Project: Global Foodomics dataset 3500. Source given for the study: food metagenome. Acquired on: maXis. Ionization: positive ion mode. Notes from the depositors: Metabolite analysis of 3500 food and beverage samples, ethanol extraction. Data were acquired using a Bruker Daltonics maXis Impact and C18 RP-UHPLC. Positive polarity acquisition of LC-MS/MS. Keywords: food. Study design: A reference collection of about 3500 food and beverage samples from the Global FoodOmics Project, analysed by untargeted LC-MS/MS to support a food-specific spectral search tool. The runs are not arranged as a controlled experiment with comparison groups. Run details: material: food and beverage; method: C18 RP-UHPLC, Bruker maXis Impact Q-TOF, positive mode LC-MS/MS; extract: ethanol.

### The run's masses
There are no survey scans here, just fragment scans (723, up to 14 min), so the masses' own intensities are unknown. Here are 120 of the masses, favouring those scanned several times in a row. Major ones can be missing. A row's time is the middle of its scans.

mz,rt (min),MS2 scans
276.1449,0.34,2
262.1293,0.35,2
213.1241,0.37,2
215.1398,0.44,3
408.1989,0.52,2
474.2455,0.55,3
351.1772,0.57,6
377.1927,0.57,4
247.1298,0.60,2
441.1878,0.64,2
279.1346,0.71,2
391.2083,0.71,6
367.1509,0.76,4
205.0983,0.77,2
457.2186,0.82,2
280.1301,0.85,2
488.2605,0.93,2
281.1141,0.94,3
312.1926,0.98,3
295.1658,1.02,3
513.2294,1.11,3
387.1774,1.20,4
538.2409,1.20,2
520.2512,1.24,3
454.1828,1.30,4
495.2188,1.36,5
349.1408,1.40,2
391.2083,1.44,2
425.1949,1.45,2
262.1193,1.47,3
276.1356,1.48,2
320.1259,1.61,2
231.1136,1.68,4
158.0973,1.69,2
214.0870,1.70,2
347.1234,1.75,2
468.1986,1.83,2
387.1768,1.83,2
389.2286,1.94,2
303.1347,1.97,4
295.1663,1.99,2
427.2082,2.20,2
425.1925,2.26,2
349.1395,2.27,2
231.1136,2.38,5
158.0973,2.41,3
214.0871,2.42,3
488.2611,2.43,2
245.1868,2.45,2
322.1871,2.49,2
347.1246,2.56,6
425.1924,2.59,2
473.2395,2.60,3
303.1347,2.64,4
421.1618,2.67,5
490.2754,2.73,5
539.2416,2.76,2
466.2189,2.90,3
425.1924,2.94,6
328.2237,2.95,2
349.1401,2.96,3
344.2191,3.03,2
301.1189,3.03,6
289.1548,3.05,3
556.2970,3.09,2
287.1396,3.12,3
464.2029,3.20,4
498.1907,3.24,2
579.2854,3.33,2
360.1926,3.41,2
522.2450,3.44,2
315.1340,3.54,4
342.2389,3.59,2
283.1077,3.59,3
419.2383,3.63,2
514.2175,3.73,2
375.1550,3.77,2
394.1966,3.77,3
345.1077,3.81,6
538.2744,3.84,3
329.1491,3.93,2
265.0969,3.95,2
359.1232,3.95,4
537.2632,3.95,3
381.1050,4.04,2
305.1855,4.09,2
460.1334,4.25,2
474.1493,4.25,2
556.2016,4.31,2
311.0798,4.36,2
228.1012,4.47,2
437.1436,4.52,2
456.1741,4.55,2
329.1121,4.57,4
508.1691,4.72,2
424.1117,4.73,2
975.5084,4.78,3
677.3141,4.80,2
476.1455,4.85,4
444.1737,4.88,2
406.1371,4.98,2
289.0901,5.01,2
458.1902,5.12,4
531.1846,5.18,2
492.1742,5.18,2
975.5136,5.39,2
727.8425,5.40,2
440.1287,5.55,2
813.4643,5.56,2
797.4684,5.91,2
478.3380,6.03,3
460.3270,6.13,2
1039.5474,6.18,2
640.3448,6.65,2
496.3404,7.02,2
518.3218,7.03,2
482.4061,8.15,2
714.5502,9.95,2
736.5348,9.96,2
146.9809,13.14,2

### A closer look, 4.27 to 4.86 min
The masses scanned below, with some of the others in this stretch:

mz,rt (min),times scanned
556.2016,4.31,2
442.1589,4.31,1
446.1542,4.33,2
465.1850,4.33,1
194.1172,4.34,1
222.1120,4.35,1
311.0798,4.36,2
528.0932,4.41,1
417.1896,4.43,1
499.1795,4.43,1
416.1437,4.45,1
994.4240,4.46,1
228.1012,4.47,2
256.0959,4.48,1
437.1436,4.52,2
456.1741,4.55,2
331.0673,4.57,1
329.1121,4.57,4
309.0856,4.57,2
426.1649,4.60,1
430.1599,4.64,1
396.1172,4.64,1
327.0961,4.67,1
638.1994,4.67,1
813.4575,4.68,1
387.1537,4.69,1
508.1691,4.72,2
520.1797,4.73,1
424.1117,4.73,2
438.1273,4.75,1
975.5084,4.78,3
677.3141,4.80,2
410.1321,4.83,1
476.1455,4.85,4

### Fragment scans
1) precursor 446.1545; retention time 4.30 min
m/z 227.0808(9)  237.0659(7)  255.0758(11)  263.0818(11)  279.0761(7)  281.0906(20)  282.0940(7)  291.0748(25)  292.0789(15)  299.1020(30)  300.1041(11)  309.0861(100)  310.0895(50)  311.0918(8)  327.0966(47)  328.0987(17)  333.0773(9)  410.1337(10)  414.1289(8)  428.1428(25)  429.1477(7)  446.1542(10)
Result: Ion C21H24N3O8+, likely [M+H]+ of C21H23N3O8; structure open.
Annotated peaks:
- 446.1542 = C21H24N3O8+ precursor
- 333.0773 = C20H13O5+
- 327.0966 = C14H17NO8+•
- 309.0861 = C14H15NO7+•
- 299.1020 = C13H17NO7+•
- 292.0789 = C9H14N3O8+
- 291.0748 = C14H13NO6+•
- 281.0906 = C13H15NO6+•
- 263.0818 = C16H11N2O2+
- 255.0758 = C11H13NO6+•
- 237.0659 = C14H9N2O2+
Possible structures for C21H23N3O8 [M+H]+ (probability):
- 12% CC(O)C(NC(=O)c1cc2c([nH]c3ccccc32)c(C(=O)CC(O)C(O)CO)n1)C(=O)O (in silico)
- 88% other

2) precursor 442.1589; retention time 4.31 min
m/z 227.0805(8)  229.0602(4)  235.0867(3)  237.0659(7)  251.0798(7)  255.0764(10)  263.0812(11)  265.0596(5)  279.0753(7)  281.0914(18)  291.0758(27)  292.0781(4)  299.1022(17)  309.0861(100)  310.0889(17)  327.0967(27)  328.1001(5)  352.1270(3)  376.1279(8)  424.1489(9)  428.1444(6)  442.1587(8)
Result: Ion C22H24N3O7+, likely [M+H]+ of C22H23N3O7; structure open. Class: Harmala alkaloids.
Annotated peaks:
- 442.1587 = C22H24N3O7+ precursor
- 309.0861 = C14H15NO7+•
- 299.1022 = C13H17NO7+•
- 291.0758 = C14H13NO6+•
- 281.0914 = C13H15NO6+•
- 263.0812 = C16H11N2O2+
- 255.0764 = C14H11N2O3+
- 237.0659 = C14H9N2O2+
Possible structures for C22H23N3O7 [M+H]+ (probability):
- 17% O=C(CC(O)C(O)CO)c1nc(C(=O)N2CCCC2C(=O)O)cc2c1[nH]c1ccccc12 (in silico)
- 83% other

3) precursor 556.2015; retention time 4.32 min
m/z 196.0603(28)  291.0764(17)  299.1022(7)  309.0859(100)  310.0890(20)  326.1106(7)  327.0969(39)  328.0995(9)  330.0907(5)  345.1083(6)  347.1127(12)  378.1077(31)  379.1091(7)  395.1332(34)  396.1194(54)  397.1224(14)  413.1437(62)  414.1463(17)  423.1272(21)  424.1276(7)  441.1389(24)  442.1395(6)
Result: No formula scored well. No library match.

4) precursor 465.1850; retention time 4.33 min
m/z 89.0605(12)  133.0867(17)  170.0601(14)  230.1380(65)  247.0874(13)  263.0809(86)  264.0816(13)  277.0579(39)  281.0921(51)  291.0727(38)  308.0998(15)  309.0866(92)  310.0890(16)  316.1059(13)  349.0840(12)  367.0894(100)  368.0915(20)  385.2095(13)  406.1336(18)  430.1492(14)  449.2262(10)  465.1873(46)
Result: Neutral losses: H2O + NH3 to 430.1492. Fragments with one fitting formula: 89.0605 C4H9O2+. No formula scored well. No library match.

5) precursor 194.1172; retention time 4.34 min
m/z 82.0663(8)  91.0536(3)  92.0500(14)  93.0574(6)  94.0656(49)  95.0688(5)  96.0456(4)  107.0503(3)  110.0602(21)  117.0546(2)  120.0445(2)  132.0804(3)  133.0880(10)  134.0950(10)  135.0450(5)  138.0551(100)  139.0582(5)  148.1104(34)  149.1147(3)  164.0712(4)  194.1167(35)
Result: Ion C11H16NO2+, likely [M+H]+ of C11H15NO2; structure open.
Annotated peaks:
- 194.1167 = C11H16NO2+ precursor
- 138.0551 = C7H8NO2+ (loss of C4H8)
- 135.0450 = C8H7O2+ (loss of C3H9N)
- 110.0602 = C6H8NO+ (loss of C5H8O)
- 94.0656 = C6H8N+
- 92.0500 = C6H6N+
- 82.0663 = C5H8N+

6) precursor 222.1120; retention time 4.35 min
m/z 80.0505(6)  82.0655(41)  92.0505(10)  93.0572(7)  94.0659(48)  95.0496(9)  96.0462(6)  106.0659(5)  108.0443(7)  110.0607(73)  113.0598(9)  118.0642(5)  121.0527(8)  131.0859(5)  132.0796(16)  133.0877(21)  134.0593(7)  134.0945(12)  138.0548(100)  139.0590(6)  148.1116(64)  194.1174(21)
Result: Ion C12H16NO3+, likely [M+H]+ of C12H15NO3; structure open.
Annotated peaks:
- 194.1174 = C11H16NO2+ (loss of CO)
- 138.0548 = C7H8NO2+ (loss of C5H8O)
- 131.0859 = C10H11+ (loss of C2H5NO3)
- 113.0598 = C6H9O2+
- 110.0607 = C6H8NO+
- 108.0443 = C6H6NO+
- 106.0659 = C7H8N+
- 95.0496 = C6H7O+
- 94.0659 = C6H8N+
- 92.0505 = C6H6N+
- 82.0655 = C5H8N+
- 80.0505 = C5H6N+

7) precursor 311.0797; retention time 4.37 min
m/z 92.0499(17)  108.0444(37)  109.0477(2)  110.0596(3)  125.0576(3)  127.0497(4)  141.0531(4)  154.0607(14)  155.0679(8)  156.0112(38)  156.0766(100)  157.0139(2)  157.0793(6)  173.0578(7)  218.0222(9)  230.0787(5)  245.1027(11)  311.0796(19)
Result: Likely Sulfadimethoxine, COc1cc(NS(=O)(=O)c2ccc(N)cc2)nc(OC)n1 (C12H14N4O4S, [M+H]+).
Annotated peaks:
- 311.0796 = C12H15N4O4S+ precursor
- 156.0766 = C6H10N3O2+ (*Nc1cc(OC)nc(OC)n1)
- 108.0444 = C6H6NO+
- 92.0499 = C6H6N+ (*c1ccc(N)cc1)
Possible structures for C12H14N4O4S [M+H]+ (probability):
- 79% Sulfadimethoxine, COc1cc(NS(=O)(=O)c2ccc(N)cc2)nc(OC)n1
- 9% sulphamoprine, COc1cc(OC)nc(NS(=O)(=O)c2ccc(N)cc2)n1
- 5% Sulfadoxine, COc1ncnc(NS(=O)(=O)c2ccc(N)cc2)c1OC
- 7% other

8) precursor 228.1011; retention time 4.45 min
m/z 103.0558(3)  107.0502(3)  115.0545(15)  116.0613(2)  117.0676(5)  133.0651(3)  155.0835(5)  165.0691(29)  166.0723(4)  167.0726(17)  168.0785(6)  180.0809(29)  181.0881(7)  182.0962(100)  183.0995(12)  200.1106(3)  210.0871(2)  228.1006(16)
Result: Neutral losses: CH2O2 to 182.0962. Fragments with one fitting formula: 115.0545 C9H7+. No formula scored well. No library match.

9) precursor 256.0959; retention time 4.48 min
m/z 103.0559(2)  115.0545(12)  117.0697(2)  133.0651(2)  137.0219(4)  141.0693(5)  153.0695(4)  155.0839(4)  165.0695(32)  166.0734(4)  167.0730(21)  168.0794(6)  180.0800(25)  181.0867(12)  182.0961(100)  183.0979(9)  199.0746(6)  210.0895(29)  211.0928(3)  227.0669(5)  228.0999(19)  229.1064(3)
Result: Ion formula probably C15H14NO3+. A better scan would help confirm this.

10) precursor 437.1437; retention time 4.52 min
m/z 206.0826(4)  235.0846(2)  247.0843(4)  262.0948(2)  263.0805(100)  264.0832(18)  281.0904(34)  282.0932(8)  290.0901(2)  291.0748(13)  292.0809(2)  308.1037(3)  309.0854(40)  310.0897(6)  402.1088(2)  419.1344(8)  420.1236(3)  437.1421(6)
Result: Ion C22H21N4O6+, likely [M+H]+ of C22H20N4O6; structure open.
Annotated peaks:
- 309.0854 = C12H13N4O6+
- 291.0748 = C12H11N4O5+
- 281.0904 = C11H13N4O5+
- 263.0805 = C13H13NO5+•
- 247.0843 = C11H11N4O3+
- 206.0826 = C11H12NO3+
Possible structures for C22H20N4O6 [M+H]+ (probability):
- 22% NC(=O)CCC(NC(=O)c1cc2c([nH]c3ccccc32)c(-c2ccc(CO)o2)n1)C(=O)O (in silico)
- 78% other

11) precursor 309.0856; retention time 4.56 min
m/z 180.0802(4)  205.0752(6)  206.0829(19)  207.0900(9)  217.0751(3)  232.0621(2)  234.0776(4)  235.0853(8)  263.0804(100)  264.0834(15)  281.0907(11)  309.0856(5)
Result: Composition C17H13N2O4+; not identified further.

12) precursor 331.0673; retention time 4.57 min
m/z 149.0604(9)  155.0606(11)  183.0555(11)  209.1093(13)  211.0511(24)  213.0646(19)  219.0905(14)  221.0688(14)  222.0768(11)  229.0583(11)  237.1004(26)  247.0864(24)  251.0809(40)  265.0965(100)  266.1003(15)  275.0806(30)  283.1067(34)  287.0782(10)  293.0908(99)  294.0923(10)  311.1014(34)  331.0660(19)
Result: Ion formula probably C17H12N2NaO4+. Another ion of the same compound would help confirm this. Some main peaks are unassigned, so the spectrum may be mixed.

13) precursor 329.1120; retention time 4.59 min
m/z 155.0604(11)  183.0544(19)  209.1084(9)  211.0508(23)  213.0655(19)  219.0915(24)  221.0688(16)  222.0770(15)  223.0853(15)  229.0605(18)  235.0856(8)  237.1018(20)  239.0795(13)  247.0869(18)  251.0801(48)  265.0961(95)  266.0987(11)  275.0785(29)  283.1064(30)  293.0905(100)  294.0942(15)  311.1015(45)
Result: Ion C17H17N2O5+, likely [M+H]+ of C17H16N2O5; structure open.
Annotated peaks:
- 265.0961 = C13H15NO5+•
- 251.0801 = C12H13NO5+•
- 247.0869 = C16H11N2O+
- 239.0795 = C11H13NO5+•
- 229.0605 = C12H9N2O3+
- 223.0853 = C11H13NO4+•
- 222.0770 = C11H12NO4+
- 221.0688 = C11H11NO4+•
- 219.0915 = C15H11N2+
- 213.0655 = C9H11NO5+•
- 211.0508 = C12H7N2O2+
- 209.1084 = C14H13N2+
- 183.0544 = C8H9NO4+•
- 155.0604 = C10H7N2+
Possible structures for C17H16N2O5 [M+H]+ (probability):
- 17% O=C(O)c1cc2c([nH]c3ccccc32)c(C(=O)CCC(O)CO)n1 (in silico)
- 83% other

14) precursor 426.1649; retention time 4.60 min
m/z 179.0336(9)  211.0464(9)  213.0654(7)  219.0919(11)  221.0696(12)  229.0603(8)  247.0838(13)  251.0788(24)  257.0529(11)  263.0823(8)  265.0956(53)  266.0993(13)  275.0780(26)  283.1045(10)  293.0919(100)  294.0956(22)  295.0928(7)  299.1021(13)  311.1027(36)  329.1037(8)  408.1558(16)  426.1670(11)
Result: Ion formula probably C22H24N3O6+.
Annotated peaks:
- 426.1670 = C22H24N3O6+ precursor
- 408.1558 = C22H22N3O5+ (loss of H2O)
- 329.1037 = C18H17O6+ (loss of C4H7N3)
- 311.1027 = C17H15N2O4+
- 295.0928 = C13H15N2O6+
- 293.0919 = C17H13N2O3+
- 265.0956 = C13H15NO5+•
- 263.0823 = C16H11N2O2+
- 251.0788 = C12H13NO5+•
- 247.0838 = C13H13NO4+•
- 221.0696 = C11H11NO4+•
- 219.0919 = C15H11N2+

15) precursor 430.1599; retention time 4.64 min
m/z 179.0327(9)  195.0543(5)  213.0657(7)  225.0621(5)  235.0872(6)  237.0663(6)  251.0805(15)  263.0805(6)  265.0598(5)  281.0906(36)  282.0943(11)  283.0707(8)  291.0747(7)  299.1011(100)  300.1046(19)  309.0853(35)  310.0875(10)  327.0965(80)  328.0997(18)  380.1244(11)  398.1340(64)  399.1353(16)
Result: Ion formula probably C21H24N3O7+.

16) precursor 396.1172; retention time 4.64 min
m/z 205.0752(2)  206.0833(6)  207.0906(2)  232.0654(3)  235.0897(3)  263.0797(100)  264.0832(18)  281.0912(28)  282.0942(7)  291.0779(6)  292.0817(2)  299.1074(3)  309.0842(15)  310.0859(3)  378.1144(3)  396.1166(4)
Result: Ion C20H18N3O6+, likely [M+H]+ of C20H17N3O6; structure open.
Annotated peaks:
- 396.1166 = C20H18N3O6+ precursor
- 291.0779 = C17H11N2O3+
- 263.0797 = C13H13NO5+•
- 206.0833 = C11H12NO3+
Possible structures for C20H17N3O6 [M+H]+ (probability):
- 20% O=C(NC(CO)C(=O)O)c1cc2c([nH]c3ccccc32)c(-c2ccc(CO)o2)n1 (in silico)
- 80% other

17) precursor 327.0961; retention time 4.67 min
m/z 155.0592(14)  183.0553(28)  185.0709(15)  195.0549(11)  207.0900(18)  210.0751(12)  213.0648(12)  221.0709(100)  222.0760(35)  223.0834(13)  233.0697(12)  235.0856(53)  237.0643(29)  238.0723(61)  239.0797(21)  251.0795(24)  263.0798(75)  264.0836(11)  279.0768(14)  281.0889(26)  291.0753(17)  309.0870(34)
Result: Ion C17H15N2O5+, likely [M+H]+ of C17H14N2O5; structure open.
Annotated peaks:
- 309.0870 = C17H13N2O4+ (loss of H2O)
- 279.0768 = C16H11N2O3+ (loss of CH4O2)
- 263.0798 = C13H13NO5+•
- 238.0723 = C11H12NO5+ (loss of C6H3N)
- 237.0643 = C11H11NO5+•
- 233.0697 = C12H11NO4+•
- 221.0709 = C14H9N2O+
- 213.0648 = C9H11NO5+•
- 185.0709 = C11H9N2O+
- 183.0553 = C11H7N2O+
- 155.0592 = C7H9NO3+•
Possible structures for C17H14N2O5 [M+H]+ (probability):
- 40% O=C(CO)CCC(=O)c1nc(C(=O)O)cc2c1[nH]c1ccccc12
- 3% O=C(O)c1cc2c([nH]c3ccccc32)c(C=CC(=O)C(O)CO)n1 (in silico)
- 57% other

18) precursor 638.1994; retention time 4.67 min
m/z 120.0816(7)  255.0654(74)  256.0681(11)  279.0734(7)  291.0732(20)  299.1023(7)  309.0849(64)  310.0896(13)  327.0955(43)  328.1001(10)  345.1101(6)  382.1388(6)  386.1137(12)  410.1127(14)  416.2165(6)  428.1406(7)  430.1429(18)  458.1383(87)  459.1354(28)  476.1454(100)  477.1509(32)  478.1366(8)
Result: Neutral losses: C6H10O5 to 476.1454, C6H12O6 to 458.1383. Fragments with one fitting formula: 120.0816 C8H10N+. No formula scored well. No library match.

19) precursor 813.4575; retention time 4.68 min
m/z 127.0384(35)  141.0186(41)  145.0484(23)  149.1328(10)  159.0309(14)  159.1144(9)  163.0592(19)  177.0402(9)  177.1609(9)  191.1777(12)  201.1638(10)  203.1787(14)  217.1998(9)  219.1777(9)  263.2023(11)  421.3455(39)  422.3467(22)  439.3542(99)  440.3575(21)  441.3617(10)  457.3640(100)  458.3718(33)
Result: Fragments with one fitting formula: 149.1328 C11H17+. No formula scored well. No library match.

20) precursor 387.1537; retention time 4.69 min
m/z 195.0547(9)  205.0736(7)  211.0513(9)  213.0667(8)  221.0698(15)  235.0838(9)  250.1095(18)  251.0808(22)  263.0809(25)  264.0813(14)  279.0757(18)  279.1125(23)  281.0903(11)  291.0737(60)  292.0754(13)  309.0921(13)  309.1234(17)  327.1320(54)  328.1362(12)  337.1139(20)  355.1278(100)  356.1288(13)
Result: Neutral losses: CH4O to 355.1278, C2H4O2 to 327.1320. No formula scored well. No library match.

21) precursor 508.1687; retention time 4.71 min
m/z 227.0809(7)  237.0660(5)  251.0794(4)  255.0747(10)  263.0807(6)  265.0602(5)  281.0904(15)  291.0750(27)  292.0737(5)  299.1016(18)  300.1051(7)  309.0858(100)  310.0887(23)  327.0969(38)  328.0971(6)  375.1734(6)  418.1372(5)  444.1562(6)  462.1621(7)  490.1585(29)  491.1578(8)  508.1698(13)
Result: Ion C26H26N3O8+, likely [M+H]+ of C26H25N3O8; structure open.
Annotated peaks:
- 508.1698 = C26H26N3O8+ precursor
- 444.1562 = C25H22N3O5+ (loss of CH2O2 + H2O)
- 375.1734 = C23H23N2O3+
- 328.0971 = C21H14NO3+
- 327.0969 = C14H17NO8+•
- 309.0858 = C14H15NO7+•
- 299.1016 = C13H17NO7+•
- 292.0737 = C16H10N3O3+
- 291.0750 = C14H13NO6+•
- 281.0904 = C13H15NO6+•
- 237.0660 = C14H9N2O2+

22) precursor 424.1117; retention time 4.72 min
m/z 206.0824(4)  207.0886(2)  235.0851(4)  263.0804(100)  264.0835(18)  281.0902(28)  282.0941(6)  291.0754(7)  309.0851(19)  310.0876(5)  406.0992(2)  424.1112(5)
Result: Ion C21H18N3O7+, likely [M+H]+ of C21H17N3O7; structure open.
Annotated peaks:
- 424.1112 = C21H18N3O7+ precursor
- 263.0804 = C13H13NO5+•
- 206.0824 = C11H12NO3+
Possible structures for C21H17N3O7 [M+H]+ (probability):
- 17% O=C(O)CC(NC(=O)c1cc2c([nH]c3ccccc32)c(-c2ccc(CO)o2)n1)C(=O)O (in silico)
- 83% other

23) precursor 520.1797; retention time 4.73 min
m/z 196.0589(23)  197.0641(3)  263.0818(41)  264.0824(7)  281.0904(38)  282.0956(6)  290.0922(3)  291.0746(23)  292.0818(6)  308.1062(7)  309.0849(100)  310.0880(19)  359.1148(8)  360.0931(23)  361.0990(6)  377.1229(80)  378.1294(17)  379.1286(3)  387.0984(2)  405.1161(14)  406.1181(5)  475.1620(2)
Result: Formula candidates: C20H30N3O13+ 0.11. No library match.

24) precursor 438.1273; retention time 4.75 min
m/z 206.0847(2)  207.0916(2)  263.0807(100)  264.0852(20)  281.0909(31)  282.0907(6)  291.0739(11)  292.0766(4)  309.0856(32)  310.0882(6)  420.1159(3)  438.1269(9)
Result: Ion C22H20N3O7+, likely [M+H]+ of C22H19N3O7; structure open.
Annotated peaks:
- 438.1269 = C22H20N3O7+ precursor
- 309.0856 = C14H15NO7+•
- 291.0739 = C14H13NO6+•
- 281.0909 = C13H15NO6+•
- 263.0807 = C13H13NO5+•
Possible structures for C22H19N3O7 [M+H]+ (probability):
- 21% O=C(O)CCC(NC(=O)c1cc2c([nH]c3ccccc32)c(-c2ccc(CO)o2)n1)C(=O)O (in silico)
- 79% other

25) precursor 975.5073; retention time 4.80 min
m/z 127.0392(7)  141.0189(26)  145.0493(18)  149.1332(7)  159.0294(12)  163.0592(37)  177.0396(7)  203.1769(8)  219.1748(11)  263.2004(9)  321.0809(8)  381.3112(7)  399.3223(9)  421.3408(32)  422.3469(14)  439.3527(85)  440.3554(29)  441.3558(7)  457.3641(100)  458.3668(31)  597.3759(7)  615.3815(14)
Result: Ion formula probably C48H77O20+. What was isolated is the M+2 isotope of that ion.

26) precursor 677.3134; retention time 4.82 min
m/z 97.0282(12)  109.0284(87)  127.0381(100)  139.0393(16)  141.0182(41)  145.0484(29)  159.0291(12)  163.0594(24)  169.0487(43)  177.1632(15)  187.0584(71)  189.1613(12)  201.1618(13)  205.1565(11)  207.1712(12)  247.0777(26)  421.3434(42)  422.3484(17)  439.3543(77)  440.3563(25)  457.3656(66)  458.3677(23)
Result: No formula scored well. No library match.

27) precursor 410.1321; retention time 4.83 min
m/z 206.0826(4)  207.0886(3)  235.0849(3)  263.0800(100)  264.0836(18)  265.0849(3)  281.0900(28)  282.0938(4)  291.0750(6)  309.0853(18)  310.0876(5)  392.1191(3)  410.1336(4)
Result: Best formula C19H18F3N3O4 as [M+H]+; not identified further.
Annotated peaks:
- 410.1336 = C19H19F3N3O4+ precursor
- 263.0800 = C14H10F3N2+

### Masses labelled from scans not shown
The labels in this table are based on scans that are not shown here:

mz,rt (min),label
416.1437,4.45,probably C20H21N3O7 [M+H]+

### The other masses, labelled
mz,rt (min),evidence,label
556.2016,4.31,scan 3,unknown
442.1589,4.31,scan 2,probably C22H23N3O7 [M+H]+
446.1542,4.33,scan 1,probably C21H23N3O8 [M+H]+
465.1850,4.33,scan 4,unknown
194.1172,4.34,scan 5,probably C11H15NO2 [M+H]+
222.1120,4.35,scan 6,probably C12H15NO3 [M+H]+
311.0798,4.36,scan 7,"likely Sulfadimethoxine, C12H14N4O4S [M+H]+, often an added standard"
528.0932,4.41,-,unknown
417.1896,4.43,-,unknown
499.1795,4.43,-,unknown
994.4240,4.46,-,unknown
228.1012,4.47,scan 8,unknown
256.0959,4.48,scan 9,tentatively C15H14NO3+
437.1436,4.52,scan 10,probably C22H20N4O6 [M+H]+
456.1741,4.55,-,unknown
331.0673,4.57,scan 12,tentatively C17H12N2NaO4+ (the spectrum may be mixed)
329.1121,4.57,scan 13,probably C17H16N2O5 [M+H]+
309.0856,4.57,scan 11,probably C17H13N2O4+
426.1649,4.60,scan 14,tentatively C22H24N3O6+
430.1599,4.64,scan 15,tentatively C21H24N3O7+
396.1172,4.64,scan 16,probably C20H17N3O6 [M+H]+
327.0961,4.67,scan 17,probably C17H14N2O5 [M+H]+
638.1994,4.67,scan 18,unknown
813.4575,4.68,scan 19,unknown
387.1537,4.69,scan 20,unknown
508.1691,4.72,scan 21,probably C26H25N3O8 [M+H]+
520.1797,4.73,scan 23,unknown
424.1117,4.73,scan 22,probably C21H17N3O7 [M+H]+
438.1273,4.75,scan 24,probably C22H19N3O7 [M+H]+
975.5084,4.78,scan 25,perhaps an isotope peak of C48H77O20+
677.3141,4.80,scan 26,unknown
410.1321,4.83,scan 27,probably C19H18F3N3O4 [M+H]+
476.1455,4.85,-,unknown